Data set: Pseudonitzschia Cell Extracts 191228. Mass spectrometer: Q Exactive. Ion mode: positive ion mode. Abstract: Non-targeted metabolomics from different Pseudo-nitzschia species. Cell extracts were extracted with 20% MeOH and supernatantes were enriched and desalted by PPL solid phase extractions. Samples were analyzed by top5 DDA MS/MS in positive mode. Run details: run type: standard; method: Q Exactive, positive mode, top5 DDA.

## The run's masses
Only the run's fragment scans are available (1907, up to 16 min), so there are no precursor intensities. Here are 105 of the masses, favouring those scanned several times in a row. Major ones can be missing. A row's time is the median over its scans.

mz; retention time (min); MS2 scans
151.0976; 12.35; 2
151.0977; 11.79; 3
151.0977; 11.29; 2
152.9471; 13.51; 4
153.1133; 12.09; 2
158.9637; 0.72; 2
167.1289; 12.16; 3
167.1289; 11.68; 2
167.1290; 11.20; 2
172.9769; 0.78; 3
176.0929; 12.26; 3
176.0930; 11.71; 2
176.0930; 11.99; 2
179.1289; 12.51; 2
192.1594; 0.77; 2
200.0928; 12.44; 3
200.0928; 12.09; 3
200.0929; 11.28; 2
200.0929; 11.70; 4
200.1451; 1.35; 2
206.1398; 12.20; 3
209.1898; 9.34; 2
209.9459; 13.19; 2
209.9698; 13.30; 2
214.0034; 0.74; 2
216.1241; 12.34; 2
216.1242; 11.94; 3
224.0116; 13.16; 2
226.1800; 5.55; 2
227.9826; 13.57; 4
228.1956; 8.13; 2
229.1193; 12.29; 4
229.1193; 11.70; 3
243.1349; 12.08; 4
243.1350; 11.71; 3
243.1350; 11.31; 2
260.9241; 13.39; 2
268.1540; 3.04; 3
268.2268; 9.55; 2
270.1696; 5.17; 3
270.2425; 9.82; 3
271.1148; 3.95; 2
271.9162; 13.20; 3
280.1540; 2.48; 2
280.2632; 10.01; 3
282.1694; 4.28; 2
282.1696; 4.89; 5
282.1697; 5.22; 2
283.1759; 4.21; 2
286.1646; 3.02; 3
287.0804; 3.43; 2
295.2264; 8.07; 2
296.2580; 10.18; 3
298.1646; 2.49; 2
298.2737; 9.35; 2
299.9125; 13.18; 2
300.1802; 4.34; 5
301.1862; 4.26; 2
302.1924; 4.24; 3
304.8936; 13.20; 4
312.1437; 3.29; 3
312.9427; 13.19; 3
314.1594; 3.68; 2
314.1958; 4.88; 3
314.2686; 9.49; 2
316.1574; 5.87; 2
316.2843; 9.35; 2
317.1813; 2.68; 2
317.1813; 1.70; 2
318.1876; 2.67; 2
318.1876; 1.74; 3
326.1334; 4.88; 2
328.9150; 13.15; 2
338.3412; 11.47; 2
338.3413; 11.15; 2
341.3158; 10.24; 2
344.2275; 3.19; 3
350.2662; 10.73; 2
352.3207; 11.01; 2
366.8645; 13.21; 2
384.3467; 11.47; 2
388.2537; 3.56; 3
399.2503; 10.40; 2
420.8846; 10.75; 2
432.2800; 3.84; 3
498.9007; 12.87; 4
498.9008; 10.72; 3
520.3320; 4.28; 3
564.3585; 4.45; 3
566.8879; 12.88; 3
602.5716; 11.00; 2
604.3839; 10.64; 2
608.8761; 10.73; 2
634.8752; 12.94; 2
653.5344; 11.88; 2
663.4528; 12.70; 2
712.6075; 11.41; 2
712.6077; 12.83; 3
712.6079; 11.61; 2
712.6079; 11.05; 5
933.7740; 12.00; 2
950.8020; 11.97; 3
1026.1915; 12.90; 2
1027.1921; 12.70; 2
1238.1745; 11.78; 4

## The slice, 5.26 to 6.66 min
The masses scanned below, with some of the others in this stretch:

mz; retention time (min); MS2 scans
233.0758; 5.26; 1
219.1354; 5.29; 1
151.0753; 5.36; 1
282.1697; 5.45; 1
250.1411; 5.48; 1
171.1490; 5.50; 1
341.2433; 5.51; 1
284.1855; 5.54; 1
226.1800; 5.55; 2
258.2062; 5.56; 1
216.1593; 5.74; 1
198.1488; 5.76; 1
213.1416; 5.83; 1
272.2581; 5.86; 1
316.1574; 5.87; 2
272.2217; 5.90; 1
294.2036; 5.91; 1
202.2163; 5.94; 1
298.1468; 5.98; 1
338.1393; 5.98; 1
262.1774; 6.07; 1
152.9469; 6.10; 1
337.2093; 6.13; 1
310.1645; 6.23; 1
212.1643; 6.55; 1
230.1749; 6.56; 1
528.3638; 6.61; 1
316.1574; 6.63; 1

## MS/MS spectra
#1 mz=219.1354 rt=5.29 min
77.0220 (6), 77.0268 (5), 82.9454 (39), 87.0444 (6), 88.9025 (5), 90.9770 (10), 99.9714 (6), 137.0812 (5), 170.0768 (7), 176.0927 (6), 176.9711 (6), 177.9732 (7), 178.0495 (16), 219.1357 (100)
No confident match or formula.

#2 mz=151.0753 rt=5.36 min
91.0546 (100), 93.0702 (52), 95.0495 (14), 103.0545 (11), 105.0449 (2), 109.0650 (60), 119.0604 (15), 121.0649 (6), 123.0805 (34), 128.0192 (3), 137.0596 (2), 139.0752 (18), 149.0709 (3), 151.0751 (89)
The ion is C9H11O2+. Confidence 0.99.
Annotated peaks:
91.0546 = C7H7+ loss of C2H4O2
93.0702 = C7H9+ loss of C2H2O2
95.0495 = C6H7O+ loss of C3H4O
103.0545 = C8H7+ loss of CH4O2
109.0650 = C7H9O+ loss of C2H2O
121.0649 = C8H9O+ loss of CH2O
123.0805 = C8H11O+ loss of CO

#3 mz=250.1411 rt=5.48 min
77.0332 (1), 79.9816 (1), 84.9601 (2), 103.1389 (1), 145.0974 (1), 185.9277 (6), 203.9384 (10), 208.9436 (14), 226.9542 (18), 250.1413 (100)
Reads as inorganic or metal-containing ion. Confidence 0.80.

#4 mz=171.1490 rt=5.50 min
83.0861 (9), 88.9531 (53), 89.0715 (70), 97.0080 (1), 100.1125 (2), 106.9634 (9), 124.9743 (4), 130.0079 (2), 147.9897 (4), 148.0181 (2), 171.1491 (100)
Best ion formula, uncertain: C9H19N2O+. The call may need more than this one scan. Confidence 0.75.
Structure candidates for C9H18N2O [M+H]+, most likely first:
0.06 2-amino-N-cyclohexylpropanamide, CC(N)C(=O)NC1CCCCC1
0.03 2-(methylamino)-N-(1-methylcyclopentyl)acetamide, CNCC(=O)NC1(C)CCCC1
0.03 1-Cyclohexyl-3-ethylurea, CCNC(=O)NC1CCCCC1
0.88 none of these
Annotated peaks:
83.0861 = C6H11+ loss of C3H8N2O
89.0715 = C3H9N2O+ loss of C6H10
171.1491 = C9H19N2O+ precursor

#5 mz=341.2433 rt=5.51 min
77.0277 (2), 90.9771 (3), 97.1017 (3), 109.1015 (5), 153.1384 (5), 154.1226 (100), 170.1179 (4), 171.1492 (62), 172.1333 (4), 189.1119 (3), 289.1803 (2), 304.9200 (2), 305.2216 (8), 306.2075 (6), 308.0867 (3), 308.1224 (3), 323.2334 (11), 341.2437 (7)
Likely formula C18H32N2O4 ([M+H]+, ion C18H33N2O4+). Confidence 0.87.
Annotated peaks:
109.1015 = C8H13+
153.1384 = C9H17N2+
154.1226 = C9H16NO+
171.1492 = C9H19N2O+
172.1333 = C9H18NO2+
306.2075 = C18H28NO3+ loss of H2O + NH3
323.2334 = C18H31N2O3+ loss of H2O
341.2437 = C18H33N2O4+ precursor

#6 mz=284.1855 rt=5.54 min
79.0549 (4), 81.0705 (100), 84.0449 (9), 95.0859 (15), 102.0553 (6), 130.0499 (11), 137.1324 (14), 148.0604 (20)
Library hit: N-geranyl-L-glutamic acid; C15H26NO4; [M]+; CC(C)=CCCC(C)=CC[NH2+]C(CCC(=O)O)C(=O)O. Compound class: Organic acids and derivatives / Carboxylic acids and derivatives.
Annotated peaks:
79.0549 = C6H7+
81.0705 = C6H9+
84.0449 = C4H6NO+
95.0859 = C7H11+
102.0553 = C4H8NO2+
130.0499 = C5H8NO3+
137.1324 = C10H17+ (piece *CC=C(C)CCC=C(C)C)
148.0604 = C5H10NO4+

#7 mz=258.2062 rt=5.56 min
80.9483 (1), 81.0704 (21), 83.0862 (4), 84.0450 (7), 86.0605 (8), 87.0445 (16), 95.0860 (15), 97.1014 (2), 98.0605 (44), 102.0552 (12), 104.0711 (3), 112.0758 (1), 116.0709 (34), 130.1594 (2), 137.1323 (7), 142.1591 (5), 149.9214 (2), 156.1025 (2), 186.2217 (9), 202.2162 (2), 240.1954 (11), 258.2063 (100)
Likely formula C14H27NO3 ([M+H]+, ion C14H28NO3+). Confidence 0.94. Class: Carboxylic acids and derivatives.
Structure candidates for C14H27NO3 [M+H]+, most likely first:
0.27 CCCCCC=CCCCNC(C(=O)O)C(C)O
0.10 CCCCCC(O)C=CCNC(C(=O)O)C(C)C
0.05 CCCCCCC(O)C=CCNCCCC(=O)O (in silico)
0.58 none of these
Annotated peaks:
81.0704 = C6H9+
83.0862 = C6H11+
84.0450 = C4H6NO+
86.0605 = C4H8NO+
87.0445 = C4H7O2+
95.0860 = C7H11+
98.0605 = C5H8NO+
102.0552 = C4H8NO2+
104.0711 = C4H10NO2+
116.0709 = C5H10NO2+
130.1594 = C8H20N+
137.1323 = C10H17+
142.1591 = C9H20N+
156.1025 = C8H14NO2+
186.2217 = C12H28N+ loss of C2O3
240.1954 = C14H26NO2+ loss of H2O
258.2063 = C14H28NO3+ precursor

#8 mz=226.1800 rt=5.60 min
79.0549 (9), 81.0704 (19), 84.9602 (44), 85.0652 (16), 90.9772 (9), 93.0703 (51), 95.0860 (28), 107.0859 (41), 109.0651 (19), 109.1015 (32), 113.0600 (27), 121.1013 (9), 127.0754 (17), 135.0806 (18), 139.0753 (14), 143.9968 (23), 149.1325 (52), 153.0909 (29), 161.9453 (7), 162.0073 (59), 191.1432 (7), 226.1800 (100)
Best ion formula, uncertain: C13H24NO2+. Confidence 0.70.
Annotated peaks:
79.0549 = C6H7+
81.0704 = C6H9+
85.0652 = C5H9O+
93.0703 = C7H9+
95.0860 = C7H11+
107.0859 = C8H11+
109.0651 = C7H9O+
109.1015 = C8H13+
113.0600 = C6H9O2+
121.1013 = C9H13+
127.0754 = C7H11O2+ loss of C6H13N
139.0753 = C8H11O2+ loss of C5H13N
149.1325 = C11H17+ loss of C2H7NO2
153.0909 = C9H13O2+ loss of C4H11N
191.1432 = C13H19O+ loss of H2O + NH3
226.1800 = C13H24NO2+ precursor

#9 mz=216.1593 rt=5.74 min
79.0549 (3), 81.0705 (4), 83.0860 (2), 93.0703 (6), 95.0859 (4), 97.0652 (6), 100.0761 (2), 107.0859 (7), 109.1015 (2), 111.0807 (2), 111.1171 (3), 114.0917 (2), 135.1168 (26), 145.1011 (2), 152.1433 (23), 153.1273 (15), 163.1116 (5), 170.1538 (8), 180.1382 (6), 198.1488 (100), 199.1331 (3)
Likely formula C11H21NO3 ([M+H]+, ion C11H22NO3+). Confidence 1.00.
Structure candidates for C11H21NO3 [M+H]+, most likely first:
0.19 11-amino-11-oxoundecanoic acid, NC(=O)CCCCCCCCCC(=O)O (in silico)
0.03 11-amino-2-oxoundecanoic acid, NCCCCCCCCCC(=O)C(=O)O
0.78 none of these
Annotated peaks:
93.0703 = C7H9+
97.0652 = C6H9O+
107.0859 = C8H11+
135.1168 = C10H15+
152.1433 = C10H18N+ loss of CH2O2 + H2O
153.1273 = C10H17O+ loss of CH5NO2
163.1116 = C11H15O+ loss of 2 H2O + NH3
170.1538 = C10H20NO+ loss of CH2O2
180.1382 = C11H18NO+ loss of 2 H2O
198.1488 = C11H20NO2+ loss of H2O

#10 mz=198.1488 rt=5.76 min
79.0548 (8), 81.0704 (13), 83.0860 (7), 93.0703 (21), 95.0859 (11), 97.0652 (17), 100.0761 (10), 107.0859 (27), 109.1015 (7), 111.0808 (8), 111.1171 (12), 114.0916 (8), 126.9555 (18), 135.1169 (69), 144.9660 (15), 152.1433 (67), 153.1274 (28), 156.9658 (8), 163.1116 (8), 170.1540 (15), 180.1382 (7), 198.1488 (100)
Comes out with scan 9, and the two masses fit one molecule, C11H21NO3, as [M+H]+ there and [M+H-H2O]+ here. So this ion is probably C11H20NO2+.
Annotated peaks:
79.0548 = C6H7+
81.0704 = C6H9+
83.0860 = C6H11+
93.0703 = C7H9+
95.0859 = C7H11+
97.0652 = C6H9O+
100.0761 = C5H10NO+ loss of C6H10O
107.0859 = C8H11+ loss of C3H9NO2
109.1015 = C8H13+ loss of C3H7NO2
111.0808 = C7H11O+ loss of C4H9NO
111.1171 = C8H15+ loss of C3H5NO2
114.0916 = C6H12NO+ loss of C5H8O
135.1169 = C10H15+ loss of CH5NO2
152.1433 = C10H18N+ loss of CH2O2
153.1274 = C10H17O+ loss of CH3NO
163.1116 = C11H15O+ loss of H2O + NH3
170.1540 = C10H20NO+ loss of CO
180.1382 = C11H18NO+ loss of H2O
198.1488 = C11H20NO2+ precursor

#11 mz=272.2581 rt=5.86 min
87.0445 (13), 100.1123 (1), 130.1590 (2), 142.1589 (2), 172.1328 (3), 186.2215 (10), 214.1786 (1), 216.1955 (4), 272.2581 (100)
Likely formula C16H34NO2 ([M]+, ion C16H34NO2+). Confidence 0.94. Class: Fatty Acyls.
Structure candidates for C16H34NO2 [M]+, most likely first:
0.24 CCCC[N+](CCCC)(CCCC)CCCC(=O)O (in silico)
0.76 none of these
Annotated peaks:
87.0445 = C4H7O2+
100.1123 = C6H14N+
130.1590 = C8H20N+
142.1589 = C9H20N+
172.1328 = C9H18NO2+
186.2215 = C12H28N+ loss of C4H6O2
216.1955 = C12H26NO2+ loss of C4H8
272.2581 = C16H34NO2+ precursor

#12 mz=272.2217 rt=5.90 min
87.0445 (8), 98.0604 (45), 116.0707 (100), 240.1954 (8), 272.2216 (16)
Likely formula C15H29NO3 ([M+H]+, ion C15H30NO3+). Confidence 0.86.
Annotated peaks:
87.0445 = C4H7O2+
98.0604 = C5H8NO+
116.0707 = C5H10NO2+
240.1954 = C14H26NO2+ loss of CH4O
272.2216 = C15H30NO3+ precursor

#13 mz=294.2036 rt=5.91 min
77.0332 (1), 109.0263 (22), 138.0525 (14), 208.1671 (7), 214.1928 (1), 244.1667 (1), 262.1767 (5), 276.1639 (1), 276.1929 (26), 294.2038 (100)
Comes out with scan 12, and the two masses fit one molecule, C15H29NO3, as [M+H]+ there and [M+Na]+ here. The ion is then C15H29NNaO3+.
Annotated peaks:
109.0263 = C4H6NaO2+
138.0525 = C5H9NNaO2+
208.1671 = C11H23NNaO+ loss of C4H6O2
294.2038 = C15H29NNaO3+ precursor

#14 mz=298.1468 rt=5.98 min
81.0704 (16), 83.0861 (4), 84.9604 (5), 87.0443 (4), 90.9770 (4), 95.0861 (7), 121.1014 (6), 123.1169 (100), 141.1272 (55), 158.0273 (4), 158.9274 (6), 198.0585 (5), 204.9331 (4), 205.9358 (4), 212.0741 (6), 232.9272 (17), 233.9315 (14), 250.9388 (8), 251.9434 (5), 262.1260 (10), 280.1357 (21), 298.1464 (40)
Best ion formula, uncertain: C15H24NO3S+. Confidence 0.84.
Annotated peaks:
81.0704 = C6H9+
95.0861 = C7H11+
121.1014 = C9H13+
123.1169 = C9H15+
141.1272 = C9H17O+
158.0273 = C6H8NO2S+
198.0585 = C9H12NO2S+
212.0741 = C10H14NO2S+ loss of C5H10O
262.1260 = C15H20NOS+ loss of 2 H2O
298.1464 = C15H24NO3S+ precursor

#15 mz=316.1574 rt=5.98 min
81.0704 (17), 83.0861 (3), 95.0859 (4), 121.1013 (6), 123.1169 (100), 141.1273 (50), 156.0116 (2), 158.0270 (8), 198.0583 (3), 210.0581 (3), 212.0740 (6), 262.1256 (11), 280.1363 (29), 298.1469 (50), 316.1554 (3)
Likely formula C15H25NO4S ([M+H]+, ion C15H26NO4S+). Confidence 0.87.
Annotated peaks:
81.0704 = C6H9+
121.1013 = C9H13+
123.1169 = C9H15+
141.1273 = C9H17O+
158.0270 = C6H8NO2S+
212.0740 = C10H14NO2S+
262.1256 = C15H20NOS+ loss of 3 H2O
280.1363 = C15H22NO2S+ loss of 2 H2O
298.1469 = C15H24NO3S+ loss of H2O
316.1554 = C15H26NO4S+ precursor

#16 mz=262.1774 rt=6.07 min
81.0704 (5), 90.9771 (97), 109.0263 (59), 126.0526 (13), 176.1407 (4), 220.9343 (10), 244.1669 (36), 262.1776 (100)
Best ion formula, uncertain: C14H25NNaO2+. Confidence 0.71. Class: Carboxylic acids and derivatives.
Annotated peaks:
81.0704 = C6H9+
109.0263 = C4H6NaO2+
126.0526 = C4H9NNaO2+
244.1669 = C14H23NNaO+ loss of H2O
262.1776 = C14H25NNaO2+ precursor

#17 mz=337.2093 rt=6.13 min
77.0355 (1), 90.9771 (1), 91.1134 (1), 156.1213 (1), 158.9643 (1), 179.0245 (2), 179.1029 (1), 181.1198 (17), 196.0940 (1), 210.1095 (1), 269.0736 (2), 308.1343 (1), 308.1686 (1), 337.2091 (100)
Best ion formula, uncertain: C16H30N2NaO4+. Confidence 0.65.
Annotated peaks:
179.1029 = C6H15N2O4+
181.1198 = C9H18NaO2+
196.0940 = C8H15NNaO3+
337.2091 = C16H30N2NaO4+ precursor

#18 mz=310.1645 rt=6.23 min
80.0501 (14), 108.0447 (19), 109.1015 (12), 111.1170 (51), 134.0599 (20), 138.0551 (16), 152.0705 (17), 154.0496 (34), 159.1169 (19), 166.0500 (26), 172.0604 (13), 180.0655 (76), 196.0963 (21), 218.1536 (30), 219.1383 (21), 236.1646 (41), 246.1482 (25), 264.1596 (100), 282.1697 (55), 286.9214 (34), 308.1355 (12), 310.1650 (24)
The ion is C16H24NO5+. Confidence 0.99.
Annotated peaks:
80.0501 = C5H6N+
108.0447 = C6H6NO+
109.1015 = C8H13+
111.1170 = C8H15+
134.0599 = C8H8NO+
138.0551 = C7H8NO2+
152.0705 = C8H10NO2+
154.0496 = C7H8NO3+
159.1169 = C12H15+
166.0500 = C8H8NO3+
172.0604 = C7H10NO4+
180.0655 = C9H10NO3+
196.0963 = C10H14NO3+
218.1536 = C14H20NO+ loss of C2H4O4
219.1383 = C14H19O2+ loss of C2H5NO3
236.1646 = C14H22NO2+ loss of C2H2O3
264.1596 = C15H22NO3+ loss of CH2O2
282.1697 = C15H24NO4+ loss of CO
310.1650 = C16H24NO5+ precursor

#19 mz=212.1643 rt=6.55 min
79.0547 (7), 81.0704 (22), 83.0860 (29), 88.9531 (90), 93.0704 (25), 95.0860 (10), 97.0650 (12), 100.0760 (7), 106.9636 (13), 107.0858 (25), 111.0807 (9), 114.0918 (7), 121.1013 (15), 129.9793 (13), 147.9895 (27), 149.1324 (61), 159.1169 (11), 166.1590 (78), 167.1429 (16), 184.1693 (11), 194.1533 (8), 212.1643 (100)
The ion is C12H22NO2+. Confidence 1.00.
Structure candidates, most likely first:
0.16 azacyclotridecane-2,13-dione, O=C1CCCCCCCCCCC(=O)N1 as [M+H]+
0.09 12-amino-12-oxododecanoic acid, NC(=O)CCCCCCCCCCC(=O)O as [M+H-H2O]+ (in silico)
0.75 none of these
Annotated peaks:
79.0547 = C6H7+
81.0704 = C6H9+
83.0860 = C6H11+
93.0704 = C7H9+
95.0860 = C7H11+
97.0650 = C6H9O+
100.0760 = C5H10NO+
107.0858 = C8H11+
111.0807 = C7H11O+
114.0918 = C6H12NO+ loss of C6H10O
121.1013 = C9H13+ loss of C3H9NO2
149.1324 = C11H17+ loss of CH5NO2
159.1169 = C12H15+ loss of 2 H2O + NH3
166.1590 = C11H20N+ loss of CH2O2
167.1429 = C11H19O+ loss of CH3NO
184.1693 = C11H22NO+ loss of CO
212.1643 = C12H22NO2+ precursor

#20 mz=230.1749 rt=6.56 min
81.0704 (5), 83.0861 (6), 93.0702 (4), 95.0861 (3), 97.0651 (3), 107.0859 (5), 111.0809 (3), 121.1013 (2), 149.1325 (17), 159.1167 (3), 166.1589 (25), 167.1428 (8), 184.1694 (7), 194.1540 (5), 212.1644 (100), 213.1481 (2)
Likely formula C12H23NO3 ([M+H]+, ion C12H24NO3+). Confidence 0.98. Class: Fatty Acyls.
Structure candidates for C12H23NO3 [M+H]+, most likely first:
0.21 12-amino-12-oxododecanoic acid, NC(=O)CCCCCCCCCCC(=O)O (in silico)
0.79 none of these
Annotated peaks:
81.0704 = C6H9+
83.0861 = C6H11+
93.0702 = C7H9+
107.0859 = C8H11+
149.1325 = C11H17+
166.1589 = C11H20N+ loss of CH2O2 + H2O
167.1428 = C11H19O+ loss of CH5NO2
184.1694 = C11H22NO+ loss of CH2O2
194.1540 = C12H20NO+ loss of 2 H2O
212.1644 = C12H22NO2+ loss of H2O

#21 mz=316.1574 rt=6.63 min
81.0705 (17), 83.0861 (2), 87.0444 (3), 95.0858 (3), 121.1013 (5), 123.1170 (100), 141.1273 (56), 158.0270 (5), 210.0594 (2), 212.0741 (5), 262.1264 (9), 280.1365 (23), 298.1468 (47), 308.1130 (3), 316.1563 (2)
Likely formula C15H25NO4S ([M+H]+, ion C15H26NO4S+). Confidence 0.87.
Annotated peaks:
81.0705 = C6H9+
121.1013 = C9H13+
123.1170 = C9H15+
141.1273 = C9H17O+
158.0270 = C6H8NO2S+
212.0741 = C10H14NO2S+
262.1264 = C15H20NOS+ loss of 3 H2O
280.1365 = C15H22NO2S+ loss of 2 H2O
298.1468 = C15H24NO3S+ loss of H2O
316.1563 = C15H26NO4S+ precursor

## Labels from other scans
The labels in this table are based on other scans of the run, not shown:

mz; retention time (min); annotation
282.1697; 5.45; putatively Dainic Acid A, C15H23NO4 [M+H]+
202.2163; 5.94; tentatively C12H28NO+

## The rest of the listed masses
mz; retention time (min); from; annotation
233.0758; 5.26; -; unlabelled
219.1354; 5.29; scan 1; unlabelled
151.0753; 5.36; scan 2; C9H11O2+
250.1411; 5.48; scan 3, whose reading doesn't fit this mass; unlabelled
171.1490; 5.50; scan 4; tentatively C9H19N2O+
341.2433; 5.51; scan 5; probably C18H32N2O4 [M+H]+
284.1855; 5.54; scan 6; putatively N-geranyl-L-glutamic acid, C15H26NO4 [M]+
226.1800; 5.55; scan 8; tentatively C13H24NO2+
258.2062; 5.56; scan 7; probably C14H27NO3 [M+H]+
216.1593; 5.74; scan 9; probably C11H21NO3 [M+H]+
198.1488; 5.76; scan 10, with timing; probably [M+H-H2O]+ of the molecule that gives 216.1593 (C11H21NO3)
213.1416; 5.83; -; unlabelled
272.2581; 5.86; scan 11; probably C16H34NO2 [M]+
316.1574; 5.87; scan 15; probably C15H25NO4S [M+H]+
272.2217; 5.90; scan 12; probably C15H29NO3 [M+H]+
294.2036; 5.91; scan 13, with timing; probably [M+Na]+ of the molecule that gives 272.2217 (C15H29NO3)
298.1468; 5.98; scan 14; tentatively C15H24NO3S+
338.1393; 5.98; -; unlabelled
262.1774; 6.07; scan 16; tentatively C14H25NNaO2+
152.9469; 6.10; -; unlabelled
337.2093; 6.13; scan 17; tentatively C16H30N2NaO4+
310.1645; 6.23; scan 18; C16H24NO5+
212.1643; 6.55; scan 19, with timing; probably [M+H-H2O]+ of the molecule that gives 230.1749 (C12H23NO3)
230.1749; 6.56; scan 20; probably C12H23NO3 [M+H]+
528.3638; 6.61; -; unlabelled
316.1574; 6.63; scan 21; probably C15H25NO4S [M+H]+

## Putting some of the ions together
- At 5.74 min, 2 masses probably come from one molecule, C11H21NO3: 216.1593 [M+H]+ and 198.1488 [M+H-H2O]+.
- At 5.90 min, 2 masses probably come from one molecule, C15H29NO3: 272.2217 [M+H]+ and 294.2036 [M+Na]+.
- At 6.56 min, 2 masses probably come from one molecule, C12H23NO3: 230.1749 [M+H]+ and 212.1643 [M+H-H2O]+.